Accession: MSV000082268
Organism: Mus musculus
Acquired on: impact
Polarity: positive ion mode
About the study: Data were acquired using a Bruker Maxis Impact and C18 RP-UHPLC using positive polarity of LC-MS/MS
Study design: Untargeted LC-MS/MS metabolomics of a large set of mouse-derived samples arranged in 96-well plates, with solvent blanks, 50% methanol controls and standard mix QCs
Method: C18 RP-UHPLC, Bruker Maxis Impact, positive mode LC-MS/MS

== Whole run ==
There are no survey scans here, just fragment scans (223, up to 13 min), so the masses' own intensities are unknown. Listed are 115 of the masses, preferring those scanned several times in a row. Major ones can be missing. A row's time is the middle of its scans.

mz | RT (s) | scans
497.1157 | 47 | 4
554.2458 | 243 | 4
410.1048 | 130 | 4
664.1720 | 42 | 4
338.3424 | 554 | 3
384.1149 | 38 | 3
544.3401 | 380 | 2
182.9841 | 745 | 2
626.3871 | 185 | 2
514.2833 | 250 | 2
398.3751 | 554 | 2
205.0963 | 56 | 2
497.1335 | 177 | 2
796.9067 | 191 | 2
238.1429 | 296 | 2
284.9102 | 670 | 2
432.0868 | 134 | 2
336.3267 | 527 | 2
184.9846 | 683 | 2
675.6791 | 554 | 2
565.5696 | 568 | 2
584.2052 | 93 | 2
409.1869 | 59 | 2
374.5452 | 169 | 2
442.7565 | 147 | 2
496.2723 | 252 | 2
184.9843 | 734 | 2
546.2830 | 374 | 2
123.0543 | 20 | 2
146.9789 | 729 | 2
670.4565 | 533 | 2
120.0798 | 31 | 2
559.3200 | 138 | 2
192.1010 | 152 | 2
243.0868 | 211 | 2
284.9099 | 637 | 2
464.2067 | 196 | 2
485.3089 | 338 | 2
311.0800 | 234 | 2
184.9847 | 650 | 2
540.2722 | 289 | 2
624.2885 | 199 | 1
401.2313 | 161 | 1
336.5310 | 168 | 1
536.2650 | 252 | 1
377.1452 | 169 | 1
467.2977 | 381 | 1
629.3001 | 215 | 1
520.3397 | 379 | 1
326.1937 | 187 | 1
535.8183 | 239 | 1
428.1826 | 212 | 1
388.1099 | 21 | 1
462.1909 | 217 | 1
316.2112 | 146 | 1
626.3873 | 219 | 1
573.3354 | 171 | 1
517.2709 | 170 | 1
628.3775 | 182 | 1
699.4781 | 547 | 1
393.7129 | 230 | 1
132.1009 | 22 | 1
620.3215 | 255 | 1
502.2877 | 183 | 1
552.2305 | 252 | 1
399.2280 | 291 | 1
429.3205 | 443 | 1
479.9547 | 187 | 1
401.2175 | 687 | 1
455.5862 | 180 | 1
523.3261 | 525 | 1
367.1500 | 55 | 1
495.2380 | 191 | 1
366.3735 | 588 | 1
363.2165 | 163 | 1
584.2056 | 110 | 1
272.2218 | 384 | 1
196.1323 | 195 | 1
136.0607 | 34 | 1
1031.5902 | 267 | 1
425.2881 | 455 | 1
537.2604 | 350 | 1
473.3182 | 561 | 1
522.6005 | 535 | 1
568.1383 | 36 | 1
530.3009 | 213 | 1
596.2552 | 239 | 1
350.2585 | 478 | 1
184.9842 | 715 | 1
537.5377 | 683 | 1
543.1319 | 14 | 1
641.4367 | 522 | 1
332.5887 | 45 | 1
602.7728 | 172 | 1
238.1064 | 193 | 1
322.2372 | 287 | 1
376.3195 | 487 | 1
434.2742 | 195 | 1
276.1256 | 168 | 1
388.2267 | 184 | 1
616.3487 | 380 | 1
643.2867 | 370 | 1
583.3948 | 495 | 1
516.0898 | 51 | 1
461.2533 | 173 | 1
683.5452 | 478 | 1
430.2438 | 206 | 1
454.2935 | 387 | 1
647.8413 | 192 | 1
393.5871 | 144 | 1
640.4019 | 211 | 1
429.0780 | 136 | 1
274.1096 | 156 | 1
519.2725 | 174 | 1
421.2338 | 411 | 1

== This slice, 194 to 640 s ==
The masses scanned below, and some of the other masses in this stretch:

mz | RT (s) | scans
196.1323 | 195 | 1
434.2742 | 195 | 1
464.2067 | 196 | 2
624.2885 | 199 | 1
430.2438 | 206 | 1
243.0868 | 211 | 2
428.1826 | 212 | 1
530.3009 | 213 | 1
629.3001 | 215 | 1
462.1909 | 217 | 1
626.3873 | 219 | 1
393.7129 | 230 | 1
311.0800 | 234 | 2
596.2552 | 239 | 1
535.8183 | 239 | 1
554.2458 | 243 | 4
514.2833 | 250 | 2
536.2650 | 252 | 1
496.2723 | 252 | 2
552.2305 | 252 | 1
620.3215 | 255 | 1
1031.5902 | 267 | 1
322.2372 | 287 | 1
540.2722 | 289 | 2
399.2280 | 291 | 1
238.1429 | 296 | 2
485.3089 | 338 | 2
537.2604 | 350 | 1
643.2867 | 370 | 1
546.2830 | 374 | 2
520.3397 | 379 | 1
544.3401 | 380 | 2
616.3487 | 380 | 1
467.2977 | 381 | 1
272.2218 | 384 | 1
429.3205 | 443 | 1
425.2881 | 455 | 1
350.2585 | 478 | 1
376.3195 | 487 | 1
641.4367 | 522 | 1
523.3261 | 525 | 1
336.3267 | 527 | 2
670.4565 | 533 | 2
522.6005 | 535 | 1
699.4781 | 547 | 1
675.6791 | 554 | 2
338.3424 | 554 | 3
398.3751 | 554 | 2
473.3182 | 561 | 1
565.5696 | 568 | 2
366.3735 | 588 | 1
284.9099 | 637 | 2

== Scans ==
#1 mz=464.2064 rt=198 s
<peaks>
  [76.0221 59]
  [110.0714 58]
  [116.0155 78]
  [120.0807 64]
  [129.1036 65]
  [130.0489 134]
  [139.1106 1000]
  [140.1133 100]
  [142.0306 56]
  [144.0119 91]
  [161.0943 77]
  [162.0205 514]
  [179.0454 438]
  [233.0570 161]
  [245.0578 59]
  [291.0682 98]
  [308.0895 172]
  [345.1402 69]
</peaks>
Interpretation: Likely 4-hydroxynonenal glutathione, CCCCCC(O)C(CC=O)SCC(NC(=O)CCC(N)C(=O)O)C(=O)NCC(=O)O or a close isomer (C19H33N3O8S, [M+H]+). (p = 0.90). Class: Carboxylic acids and derivatives.
Fragment ions: 76.0221: C2H6NS+; 110.0714: C5H8N3+; 116.0155: C4H6NOS+; 120.0807: C8H10N+; 130.0489: C5H8NO3+; 139.1106: C9H15O+; 142.0306: C6H8NOS+; 161.0943: C11H13O+; 162.0205: C5H8NO3S+; 179.0454: C8H7N2O3+; 308.0895: C10H18N3O6S+

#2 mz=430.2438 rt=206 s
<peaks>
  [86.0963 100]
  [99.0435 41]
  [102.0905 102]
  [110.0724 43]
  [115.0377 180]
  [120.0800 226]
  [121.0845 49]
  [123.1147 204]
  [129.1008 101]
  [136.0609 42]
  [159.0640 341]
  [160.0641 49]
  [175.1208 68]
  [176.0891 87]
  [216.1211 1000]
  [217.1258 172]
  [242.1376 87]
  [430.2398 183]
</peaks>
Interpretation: [M+H]+ of C21H35NO8, probably COC(=O)CCC(=O)OCCN1C(C)(C)CC(OC(=O)CCC(=O)OC)CC1(C)C. (p = 0.76). Class: Carboxylic acids and derivatives.
Possible structures for C21H35NO8 [M+H]+ (probability): COC(=O)CCC(=O)OCCN1C(C)(C)CC(OC(=O)CCC(=O)OC)CC1(C)C (76%); other (24%)
Fragment ions: 86.0963: C5H12N+; 99.0435: C5H7O2+; 102.0905: C5H12NO+; 115.0377: C5H7O3+ (piece *C(=O)CCC(=O)OC); 120.0800: C8H10N+; 136.0609: C4H10NO4+; 159.0640: C7H11O4+ (piece *CCOC(=O)CCC(=O)OC); 216.1211: C10H18NO4+; 242.1376: C12H20NO4+; 430.2398: precursor

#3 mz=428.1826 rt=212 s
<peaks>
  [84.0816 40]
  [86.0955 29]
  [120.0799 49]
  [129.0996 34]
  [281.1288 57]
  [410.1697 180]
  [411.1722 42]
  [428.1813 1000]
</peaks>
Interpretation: Neutral losses: H2O to 410.1697. By mass alone: 120.0799 C8H10N+, 86.0955 C5H12N+, 84.0816 C5H10N+. No formula scored well. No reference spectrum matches.

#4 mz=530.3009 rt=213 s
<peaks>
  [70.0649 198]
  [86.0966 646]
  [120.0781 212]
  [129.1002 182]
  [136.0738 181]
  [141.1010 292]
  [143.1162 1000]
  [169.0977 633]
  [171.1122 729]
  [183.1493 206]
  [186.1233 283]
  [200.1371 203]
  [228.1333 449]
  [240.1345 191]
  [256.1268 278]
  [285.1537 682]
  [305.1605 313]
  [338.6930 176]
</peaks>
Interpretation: By mass alone: 86.0966 C5H12N+, 70.0649 C4H8N+. No formula scored well. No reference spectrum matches.

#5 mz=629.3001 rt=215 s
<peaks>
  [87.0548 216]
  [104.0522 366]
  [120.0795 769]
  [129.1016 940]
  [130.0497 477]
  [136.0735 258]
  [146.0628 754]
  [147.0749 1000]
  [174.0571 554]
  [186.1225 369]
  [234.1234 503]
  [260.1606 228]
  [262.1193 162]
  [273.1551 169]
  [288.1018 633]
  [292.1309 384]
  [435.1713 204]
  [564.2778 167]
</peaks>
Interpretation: By mass alone: 147.0749 C5H11N2O3+, 130.0497 C5H8NO3+, 87.0548 C3H7N2O+. No formula scored well. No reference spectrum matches.

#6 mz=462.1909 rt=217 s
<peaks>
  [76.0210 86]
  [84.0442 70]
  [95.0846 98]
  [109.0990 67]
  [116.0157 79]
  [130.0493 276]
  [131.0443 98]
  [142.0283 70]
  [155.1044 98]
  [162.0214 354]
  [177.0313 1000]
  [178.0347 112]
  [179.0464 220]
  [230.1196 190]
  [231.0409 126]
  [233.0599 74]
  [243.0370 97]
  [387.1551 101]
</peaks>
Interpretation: C19H32N3O8S+; most likely C19H31N3O8S as [M+H]+. No structure assigned. (p = 0.84). Class: Carboxylic acids and derivatives.
Possible structures for C19H31N3O8S [M+H]+ (probability): CCCCCC1OC(=O)CC1SCC(NC(=O)CCC(N)C(=O)O)C(=O)NCC(=O)O (in silico) (15%); other (85%)
Fragment ions: 76.0210: C2H6NS+; 84.0442: C4H6NO+; 95.0846: C7H11+; 116.0157: C4H6NOS+; 130.0493: C5H8NO3+; 131.0443: C4H7N2O3+; 162.0214: C5H8NO3S+; 179.0464: C5H11N2O3S+; 230.1196: C11H20NO2S+; 231.0409: C8H11N2O4S+; 233.0599: C16H9O2+; 243.0370: C12H7N2O4+; 387.1551: C17H27N2O6S+ loss of C2H5NO2

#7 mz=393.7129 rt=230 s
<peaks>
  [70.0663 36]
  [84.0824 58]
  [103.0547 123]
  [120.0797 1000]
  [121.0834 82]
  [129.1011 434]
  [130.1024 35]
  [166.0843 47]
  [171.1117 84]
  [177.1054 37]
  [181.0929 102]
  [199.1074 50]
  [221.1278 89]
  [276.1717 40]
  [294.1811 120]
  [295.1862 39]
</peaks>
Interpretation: By mass alone: 120.0797 C8H10N+, 103.0547 C8H7+. No formula scored well. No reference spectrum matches.

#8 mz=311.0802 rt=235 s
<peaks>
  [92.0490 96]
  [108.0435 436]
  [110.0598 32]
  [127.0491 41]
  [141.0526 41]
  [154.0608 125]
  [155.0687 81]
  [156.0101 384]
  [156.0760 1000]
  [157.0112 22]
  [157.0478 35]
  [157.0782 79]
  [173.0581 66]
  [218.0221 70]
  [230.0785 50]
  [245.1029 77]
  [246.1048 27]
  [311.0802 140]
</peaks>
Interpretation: [M+H]+ of C12H14N4O4S, probably Sulfadimethoxine, COc1cc(NS(=O)(=O)c2ccc(N)cc2)nc(OC)n1. (p = 0.79). Class: Benzene and substituted derivatives.
Possible structures for C12H14N4O4S [M+H]+ (probability): Sulfadimethoxine, COc1cc(NS(=O)(=O)c2ccc(N)cc2)nc(OC)n1 (79%); sulphamoprine, COc1cc(OC)nc(NS(=O)(=O)c2ccc(N)cc2)n1 (9%); Sulfadoxine, COc1ncnc(NS(=O)(=O)c2ccc(N)cc2)c1OC (5%); other (7%)
Fragment ions: 92.0490: C6H6N+ (piece *c1ccc(N)cc1); 108.0435: C6H6NO+; 127.0491: C5H7N2O2+; 154.0608: C6H8N3O2+ (piece *Nc1cc(OC)nc(OC)n1); 155.0687: C8H11O3+; 156.0101: C6H6NO2S+ (piece *S(=O)(=O)c1ccc(N)cc1); 156.0760: C6H10N3O2+ (piece *Nc1cc(OC)nc(OC)n1); 218.0221: C6H8N3O4S+ (piece *S(=O)(=O)Nc1cc(OC)nc(OC)n1); 245.1029: C12H13N4O2+ loss of H2O2S; 311.0802: precursor

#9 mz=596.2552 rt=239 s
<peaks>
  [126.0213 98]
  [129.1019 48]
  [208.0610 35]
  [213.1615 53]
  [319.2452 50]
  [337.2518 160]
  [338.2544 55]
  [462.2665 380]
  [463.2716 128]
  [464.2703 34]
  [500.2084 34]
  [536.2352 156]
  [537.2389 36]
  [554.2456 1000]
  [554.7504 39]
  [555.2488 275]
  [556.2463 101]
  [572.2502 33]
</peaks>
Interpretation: C26H46NO10S2+; most likely C26H45NO10S2 as [M+H]+. No structure assigned. (p = 0.89).
Possible structures for C26H45NO10S2 [M+H]+ (probability): 3-Sulfocholyltaurine, CC(CCC(=O)NCCS(=O)(=O)O)C1CCC2C3C(O)CC4CC(OS(=O)(=O)O)CCC4(C)C3CC(O)C12C (45%); CC(CCC(=O)NCCS(=O)(=O)O)C1CCC2C3C(OS(=O)(=O)O)CC4CC(O)CCC4(C)C3CC(O)C12C (7%); other (48%)
Fragment ions: 126.0213: C2H8NO3S+; 213.1615: C16H21+; 536.2352: C24H42NO8S2+ loss of C2H4O2; 554.2456: C24H44NO9S2+ loss of C2H2O

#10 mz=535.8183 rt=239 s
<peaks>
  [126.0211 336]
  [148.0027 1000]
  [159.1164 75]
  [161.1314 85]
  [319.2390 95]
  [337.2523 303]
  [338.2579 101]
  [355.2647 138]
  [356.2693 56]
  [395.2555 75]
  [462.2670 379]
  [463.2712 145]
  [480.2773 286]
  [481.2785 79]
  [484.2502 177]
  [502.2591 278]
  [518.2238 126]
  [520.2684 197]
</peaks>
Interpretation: By mass alone: 161.1314 C12H17+, 159.1164 C12H15+. No formula scored well. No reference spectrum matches.

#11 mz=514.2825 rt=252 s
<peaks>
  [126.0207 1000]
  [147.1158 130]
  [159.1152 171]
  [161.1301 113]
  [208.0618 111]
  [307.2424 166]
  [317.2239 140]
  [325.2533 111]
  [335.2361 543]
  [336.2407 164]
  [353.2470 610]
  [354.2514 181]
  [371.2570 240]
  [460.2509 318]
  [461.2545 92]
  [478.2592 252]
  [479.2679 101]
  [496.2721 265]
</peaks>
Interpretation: Tentatively 7-oxo-taurodeoxycholate, CC(CCC(=O)NCCS(=O)(=O)O)C1CCC2C3C(=O)CC4CC(O)CCC4(C)C3CC(O)C12C (C26H43NO7S, [M+H]+). (p = 0.66). Class: Steroids and steroid derivatives.
Possible structures for C26H43NO7S [M+H]+ (probability): 7-oxo-taurodeoxycholate, CC(CCC(=O)NCCS(=O)(=O)O)C1CCC2C3C(=O)CC4CC(O)CCC4(C)C3CC(O)C12C (66%); other (34%)
Fragment ions: 126.0207: C2H8NO3S+; 147.1158: C11H15+; 159.1152: C12H15+; 208.0618: C7H14NO4S+; 317.2239: C24H29+; 460.2509: C26H38NO4S+ loss of 3 H2O; 478.2592: C26H40NO5S+ loss of 2 H2O; 479.2679: C26H41NO5S+•; 496.2721: C26H42NO6S+ loss of H2O

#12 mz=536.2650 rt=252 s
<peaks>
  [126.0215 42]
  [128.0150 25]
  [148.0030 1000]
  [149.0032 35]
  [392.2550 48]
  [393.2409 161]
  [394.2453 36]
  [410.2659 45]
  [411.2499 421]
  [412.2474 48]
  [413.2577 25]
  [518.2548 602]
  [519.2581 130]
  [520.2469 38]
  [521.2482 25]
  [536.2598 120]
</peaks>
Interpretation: Comes out with scan 11, and the two masses fit one molecule, C26H43NO7S, as [M+H]+ there and [M+Na]+ here. Going by this scan only: Tentatively CC(CCC(=O)NCCS(=O)(=O)O)C1CCC2C3C(O)CC4CC(O)CCC4(C)C3CC(=O)C12C or a related isomer (C26H43NO7S, [M+Na]+). (p = 0.64).
Fragment ions: 126.0215: C2H8NO3S+; 518.2548: C26H41NNaO6S+ loss of H2O; 536.2598: precursor

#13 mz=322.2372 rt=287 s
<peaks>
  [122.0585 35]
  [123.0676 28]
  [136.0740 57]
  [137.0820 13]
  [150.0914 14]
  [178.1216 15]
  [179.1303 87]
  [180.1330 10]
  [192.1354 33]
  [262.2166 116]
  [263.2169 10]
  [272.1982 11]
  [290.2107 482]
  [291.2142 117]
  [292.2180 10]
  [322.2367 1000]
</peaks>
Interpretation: Tentatively methyl 12-(5-hydroxy-6-methyl-2-pyridinyl)dodecanoate, COC(=O)CCCCCCCCCCCc1ccc(O)c(C)n1 or a related isomer (C19H31NO3, [M+H]+). (p = 0.51).
Possible structures for C19H31NO3 [M+H]+ (probability): methyl 12-(5-hydroxy-6-methyl-2-pyridinyl)dodecanoate, COC(=O)CCCCCCCCCCCc1ccc(O)c(C)n1 (27%); other (73%)
Fragment ions: 122.0585: C7H8NO+; 136.0740: C8H10NO+; 179.1303: C11H17NO+•; 262.2166: C17H28NO+ loss of C2H4O2; 290.2107: C18H28NO2+ loss of CH4O; 322.2367: precursor

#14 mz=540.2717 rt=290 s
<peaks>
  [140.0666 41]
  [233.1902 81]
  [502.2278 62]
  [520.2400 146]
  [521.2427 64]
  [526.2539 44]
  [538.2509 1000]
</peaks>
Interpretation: Best ion formula, uncertain: C26H42N3O7S+. A better scan would help confirm this. Some main peaks are unassigned, so the spectrum may be mixed.

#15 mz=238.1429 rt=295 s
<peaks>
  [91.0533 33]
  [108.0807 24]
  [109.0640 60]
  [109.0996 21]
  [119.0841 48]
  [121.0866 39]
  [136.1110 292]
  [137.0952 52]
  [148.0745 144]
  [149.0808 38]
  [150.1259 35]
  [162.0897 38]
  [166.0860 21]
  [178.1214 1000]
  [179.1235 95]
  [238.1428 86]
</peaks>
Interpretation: C13H20NO3+; most likely C13H19NO3 as [M+H]+. No structure assigned. (p = 0.85).
Fragment ions: 109.0640: C7H9O+; 119.0841: C9H11+; 136.1110: C9H14N+; 137.0952: C9H13O+; 148.0745: C9H10NO+ loss of C4H10O2; 178.1214: C11H16NO+ loss of C2H4O2; 238.1428: precursor

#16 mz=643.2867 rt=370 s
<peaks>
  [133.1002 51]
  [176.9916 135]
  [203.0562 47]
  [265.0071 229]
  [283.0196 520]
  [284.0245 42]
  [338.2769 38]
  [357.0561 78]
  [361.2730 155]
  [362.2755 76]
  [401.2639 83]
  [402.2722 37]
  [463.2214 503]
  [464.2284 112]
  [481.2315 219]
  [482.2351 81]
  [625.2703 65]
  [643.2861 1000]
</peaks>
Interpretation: A weak lead: LPI 20:4, C29H49O12P, [M+Na]+. (p = 0.57).
Fragment ions: 133.1002: C10H13+; 176.9916: C3H7NaO5P+; 265.0071: C6H11NaO8P+; 361.2730: C23H37O3+; 463.2214: C23H37NaO6P+; 464.2284: C23H38NaO6P+•; 625.2703: C29H47NaO11P+ loss of H2O; 643.2861: precursor

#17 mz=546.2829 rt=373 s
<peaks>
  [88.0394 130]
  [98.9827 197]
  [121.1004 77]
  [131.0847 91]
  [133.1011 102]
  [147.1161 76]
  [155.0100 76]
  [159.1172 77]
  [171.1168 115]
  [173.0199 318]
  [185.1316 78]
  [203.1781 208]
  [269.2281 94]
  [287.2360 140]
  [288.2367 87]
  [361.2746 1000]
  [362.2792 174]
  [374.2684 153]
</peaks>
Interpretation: A weak lead: LPS 20:4, C26H44NO9P, [M+H]+. (p = 0.58).
Fragment ions: 88.0394: C3H6NO2+; 98.9827: H4O4P+; 121.1004: C9H13+; 131.0847: C10H11+; 133.1011: C10H13+; 147.1161: C11H15+; 155.0100: C3H8O5P+; 159.1172: C12H15+; 171.1168: C13H15+; 173.0199: C3H10O6P+; 185.1316: C14H17+; 203.1781: C15H23+; 287.2360: C20H31O+; 361.2746: C23H37O3+; 374.2684: C23H36NO3+

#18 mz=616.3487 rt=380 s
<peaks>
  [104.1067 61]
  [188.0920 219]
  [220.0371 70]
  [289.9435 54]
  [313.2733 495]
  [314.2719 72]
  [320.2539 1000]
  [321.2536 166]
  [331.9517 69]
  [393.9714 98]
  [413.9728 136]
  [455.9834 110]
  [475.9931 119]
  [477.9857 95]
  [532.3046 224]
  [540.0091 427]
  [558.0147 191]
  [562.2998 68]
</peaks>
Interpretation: C27H55NO12P+; most likely C27H54NO12P as [M+H]+. No structure assigned. A better scan would help confirm this. (p = 0.80).
Possible structures for C27H54NO12P [M+H]+ (probability): CCCCCCCCCCCCCCCC(=O)OCC(O)COP(=O)(O)OCCNCC1(O)OCC(O)C(O)C1O (33%); CCCCCCCCCCCCCCCC(=O)OC(CO)COP(=O)(O)OCCNCC1(O)OCC(O)C(O)C1O (10%); other (57%)
Fragment ions: 104.1067: C5H14NO+; 188.0920: C8H14NO4+; 313.2733: C19H37O3+; 562.2998: C23H49NO12P+ loss of C4H6

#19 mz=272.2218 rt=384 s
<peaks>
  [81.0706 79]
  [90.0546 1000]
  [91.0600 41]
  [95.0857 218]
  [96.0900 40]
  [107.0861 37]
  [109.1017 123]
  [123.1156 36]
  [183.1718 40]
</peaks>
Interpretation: Likely 2-(dodecanoylamino)propanoic acid, CCCCCCCCCCCC(=O)NC(C)C(=O)O or a close isomer (C15H29NO3, [M+H]+). (p = 0.83). Class: Carboxylic acids and derivatives.
Possible structures for C15H29NO3 [M+H]+ (probability): 2-(dodecanoylamino)propanoic acid, CCCCCCCCCCCC(=O)NC(C)C(=O)O (41%); N-Dodecanoyl-N-methylglycine, CCCCCCCCCCCC(=O)N(C)CC(=O)O (17%); other (42%)
Fragment ions: 81.0706: C6H9+; 90.0546: C3H8NO2+; 95.0857: C7H11+; 109.1017: C8H13+

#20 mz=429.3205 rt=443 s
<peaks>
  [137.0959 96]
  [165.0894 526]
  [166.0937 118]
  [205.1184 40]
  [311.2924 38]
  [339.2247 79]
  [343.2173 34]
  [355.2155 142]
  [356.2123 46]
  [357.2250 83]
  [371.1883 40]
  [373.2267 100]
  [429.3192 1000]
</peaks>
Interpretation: Best ion formula, uncertain: C24H45O6+. A better scan would help confirm this. (p = 0.70).
Fragment ions: 137.0959: C9H13O+; 165.0894: C10H13O2+; 311.2924: C20H39O2+; 357.2250: C19H33O6+ loss of C5H12; 429.3192: precursor

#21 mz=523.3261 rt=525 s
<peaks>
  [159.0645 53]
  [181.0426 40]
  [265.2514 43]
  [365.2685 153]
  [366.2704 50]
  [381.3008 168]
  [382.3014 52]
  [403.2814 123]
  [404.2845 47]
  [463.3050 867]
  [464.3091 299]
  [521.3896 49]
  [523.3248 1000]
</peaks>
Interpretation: Tentatively 2,3-diacetyloxypropyl 12-acetyloxyoctadecanoate, CCCCCCC(CCCCCCCCCCC(=O)OCC(COC(C)=O)OC(C)=O)OC(C)=O or a related isomer (C27H48O8, [M+Na]+). (p = 0.52).
Possible structures for C27H48O8 [M+Na]+ (probability): 2,3-diacetyloxypropyl 12-acetyloxyoctadecanoate, CCCCCCC(CCCCCCCCCCC(=O)OCC(COC(C)=O)OC(C)=O)OC(C)=O (37%); 1,3-diacetyloxypropan-2-yl 12-acetyloxyoctadecanoate, CCCCCCC(CCCCCCCCCCC(=O)OC(COC(C)=O)COC(C)=O)OC(C)=O (7%); CCCCCCCC(CCCCCCCCCC(=O)OCC(COC(C)=O)OC(C)=O)OC(C)=O (6%); 2,3-diacetyloxypropyl 3-acetyloxyoctadecanoate, CCCCCCCCCCCCCCCC(CC(=O)OCC(COC(C)=O)OC(C)=O)OC(C)=O (3%); other (47%)
Fragment ions: 159.0645: C7H11O4+; 265.2514: C18H33O+; 365.2685: C22H37O4+; 381.3008: C23H41O4+; 463.3050: C27H43O6+; 523.3248: precursor

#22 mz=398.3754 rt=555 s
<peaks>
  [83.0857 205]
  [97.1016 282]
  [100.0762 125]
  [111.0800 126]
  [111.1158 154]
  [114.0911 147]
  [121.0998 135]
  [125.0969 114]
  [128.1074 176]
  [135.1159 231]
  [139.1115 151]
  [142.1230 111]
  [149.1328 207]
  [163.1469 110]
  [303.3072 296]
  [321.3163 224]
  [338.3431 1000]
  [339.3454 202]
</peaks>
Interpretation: By mass alone: 163.1469 C12H19+, 149.1328 C11H17+, 142.1230 C8H16NO+, 135.1159 C10H15+, 128.1074 C7H14NO+, 111.1158 C8H15+, 100.0762 C5H10NO+, 97.1016 C7H13+, 83.0857 C6H11+. No formula scored well. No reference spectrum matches.

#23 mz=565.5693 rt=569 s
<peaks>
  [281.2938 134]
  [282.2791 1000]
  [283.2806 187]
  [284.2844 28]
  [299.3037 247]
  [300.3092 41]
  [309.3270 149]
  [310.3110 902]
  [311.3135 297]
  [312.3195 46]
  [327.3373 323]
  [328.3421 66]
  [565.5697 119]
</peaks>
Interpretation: Likely N-[2-(hexadecanoylamino)ethyl]octadecanamide, CCCCCCCCCCCCCCCCCC(=O)NCCNC(=O)CCCCCCCCCCCCCCC or a close isomer (C36H72N2O2, [M+H]+). (p = 0.73). Class: Fatty Acyls.
Fragment ions: 281.2938: C18H37N2+; 282.2791: C18H36NO+; 299.3037: C18H39N2O+; 309.3270: C20H41N2+; 310.3110: C20H40NO+; 327.3373: C20H43N2O+; 565.5697: precursor

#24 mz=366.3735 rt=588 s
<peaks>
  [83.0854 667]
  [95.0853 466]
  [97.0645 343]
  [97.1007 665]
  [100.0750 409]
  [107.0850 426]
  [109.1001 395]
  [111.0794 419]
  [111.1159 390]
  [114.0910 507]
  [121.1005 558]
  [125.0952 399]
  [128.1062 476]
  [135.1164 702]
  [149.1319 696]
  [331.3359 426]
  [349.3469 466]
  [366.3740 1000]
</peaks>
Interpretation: A weak lead: FA 24:1 amide, C24H47NO, [M+H]+. (p = 0.54).
Fragment ions: 83.0854: C6H11+; 95.0853: C7H11+; 97.0645: C6H9O+; 97.1007: C7H13+; 100.0750: C5H10NO+; 107.0850: C8H11+; 109.1001: C8H13+; 111.0794: C7H11O+; 111.1159: C8H15+; 114.0910: C6H12NO+; 121.1005: C9H13+; 125.0952: C8H13O+; 128.1062: C7H14NO+; 135.1164: C10H15+; 149.1319: C11H17+; 331.3359: C24H43+ loss of H2O + NH3; 349.3469: C24H45O+ loss of NH3; 366.3740: precursor

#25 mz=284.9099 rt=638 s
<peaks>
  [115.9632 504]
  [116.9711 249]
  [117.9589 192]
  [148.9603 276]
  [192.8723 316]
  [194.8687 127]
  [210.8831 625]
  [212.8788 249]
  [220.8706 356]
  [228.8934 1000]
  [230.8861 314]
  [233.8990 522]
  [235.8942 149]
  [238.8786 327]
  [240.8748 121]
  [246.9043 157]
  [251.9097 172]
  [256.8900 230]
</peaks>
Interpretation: Likely inorganic or metal-containing ion. (p = 0.80)

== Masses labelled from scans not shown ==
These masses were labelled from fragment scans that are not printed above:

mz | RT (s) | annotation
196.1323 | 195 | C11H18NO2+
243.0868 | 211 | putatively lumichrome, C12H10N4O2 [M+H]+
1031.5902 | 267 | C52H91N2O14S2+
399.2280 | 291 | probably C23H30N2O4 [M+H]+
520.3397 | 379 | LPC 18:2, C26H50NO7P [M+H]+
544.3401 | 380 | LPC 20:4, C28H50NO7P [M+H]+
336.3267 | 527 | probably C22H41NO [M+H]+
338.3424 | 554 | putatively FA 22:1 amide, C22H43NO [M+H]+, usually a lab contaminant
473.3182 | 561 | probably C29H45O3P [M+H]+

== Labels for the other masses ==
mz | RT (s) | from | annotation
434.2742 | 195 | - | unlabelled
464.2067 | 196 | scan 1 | likely 4-hydroxynonenal glutathione or an isomer, C19H33N3O8S [M+H]+
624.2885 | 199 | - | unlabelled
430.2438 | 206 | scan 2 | likely COC(=O)CCC(=O)OCCN1C(C)(C)CC(OC(=O)CCC(=O)OC)CC1(C)C, C21H35NO8 [M+H]+, usually a lab contaminant
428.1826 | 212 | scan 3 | unlabelled
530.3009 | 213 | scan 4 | unlabelled
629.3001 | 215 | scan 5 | unlabelled
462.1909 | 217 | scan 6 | probably C19H31N3O8S [M+H]+
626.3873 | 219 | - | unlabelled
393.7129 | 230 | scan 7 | unlabelled
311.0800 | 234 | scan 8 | likely Sulfadimethoxine, C12H14N4O4S [M+H]+, often an added standard
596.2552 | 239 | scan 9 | probably C26H45NO10S2 [M+H]+
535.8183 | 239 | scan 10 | unlabelled
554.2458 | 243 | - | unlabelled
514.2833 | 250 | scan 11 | tentatively 7-oxo-taurodeoxycholate, C26H43NO7S [M+H]+
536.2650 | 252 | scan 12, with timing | tentatively CC(CCC(=O)NCCS(=O)(=O)O)C1CCC2C3C(O)CC4CC(O)CCC4(C)C3CC(=O)C12C or an isomer, C26H43NO7S [M+Na]+, though it may just be [M+Na]+ of the molecule that gives 514.2833 (tentatively 7-oxo-taurodeoxycholate)
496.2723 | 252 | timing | probably [M+H-H2O]+ of the molecule that gives 514.2833 (tentatively 7-oxo-taurodeoxycholate)
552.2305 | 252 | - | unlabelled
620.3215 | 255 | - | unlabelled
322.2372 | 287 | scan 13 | tentatively methyl 12-(5-hydroxy-6-methyl-2-pyridinyl)dodecanoate or an isomer, C19H31NO3 [M+H]+
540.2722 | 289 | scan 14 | tentatively C26H42N3O7S+ (the spectrum may be mixed)
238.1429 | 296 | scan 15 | probably C13H19NO3 [M+H]+
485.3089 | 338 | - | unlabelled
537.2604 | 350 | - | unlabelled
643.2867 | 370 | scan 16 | tentatively LPI 20:4, C29H49O12P [M+Na]+
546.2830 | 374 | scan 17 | tentatively LPS 20:4, C26H44NO9P [M+H]+
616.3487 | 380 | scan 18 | probably C27H54NO12P [M+H]+
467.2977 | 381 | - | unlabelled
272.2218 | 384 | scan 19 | likely 2-(dodecanoylamino)propanoic acid or an isomer, C15H29NO3 [M+H]+
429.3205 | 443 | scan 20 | tentatively C24H45O6+
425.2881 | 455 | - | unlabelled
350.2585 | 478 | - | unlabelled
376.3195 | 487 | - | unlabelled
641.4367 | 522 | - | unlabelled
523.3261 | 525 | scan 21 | tentatively 2,3-diacetyloxypropyl 12-acetyloxyoctadecanoate or an isomer, C27H48O8 [M+Na]+
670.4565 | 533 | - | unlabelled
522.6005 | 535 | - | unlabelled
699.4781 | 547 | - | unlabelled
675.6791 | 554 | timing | probably [2M+H]+ of the molecule that gives 338.3424 (putatively FA 22:1 amide), usually a lab contaminant
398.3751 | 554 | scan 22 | unlabelled
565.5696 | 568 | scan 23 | likely N-[2-(hexadecanoylamino)ethyl]octadecanamide or an isomer, C36H72N2O2 [M+H]+, usually a lab contaminant
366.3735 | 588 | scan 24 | tentatively FA 24:1 amide, C24H47NO [M+H]+, usually a lab contaminant
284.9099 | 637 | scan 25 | probably an inorganic or metal-containing ion

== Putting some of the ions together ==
- At 250 s, 2 masses probably come from one molecule, tentatively 7-oxo-taurodeoxycholate (C26H43NO7S): 514.2833 [M+H]+ and 496.2723 [M+H-H2O]+.
- At 554 s, 2 masses probably come from one molecule, putatively FA 22:1 amide (C22H43NO), usually a lab contaminant: 338.3424 [M+H]+ and 675.6791 [2M+H]+.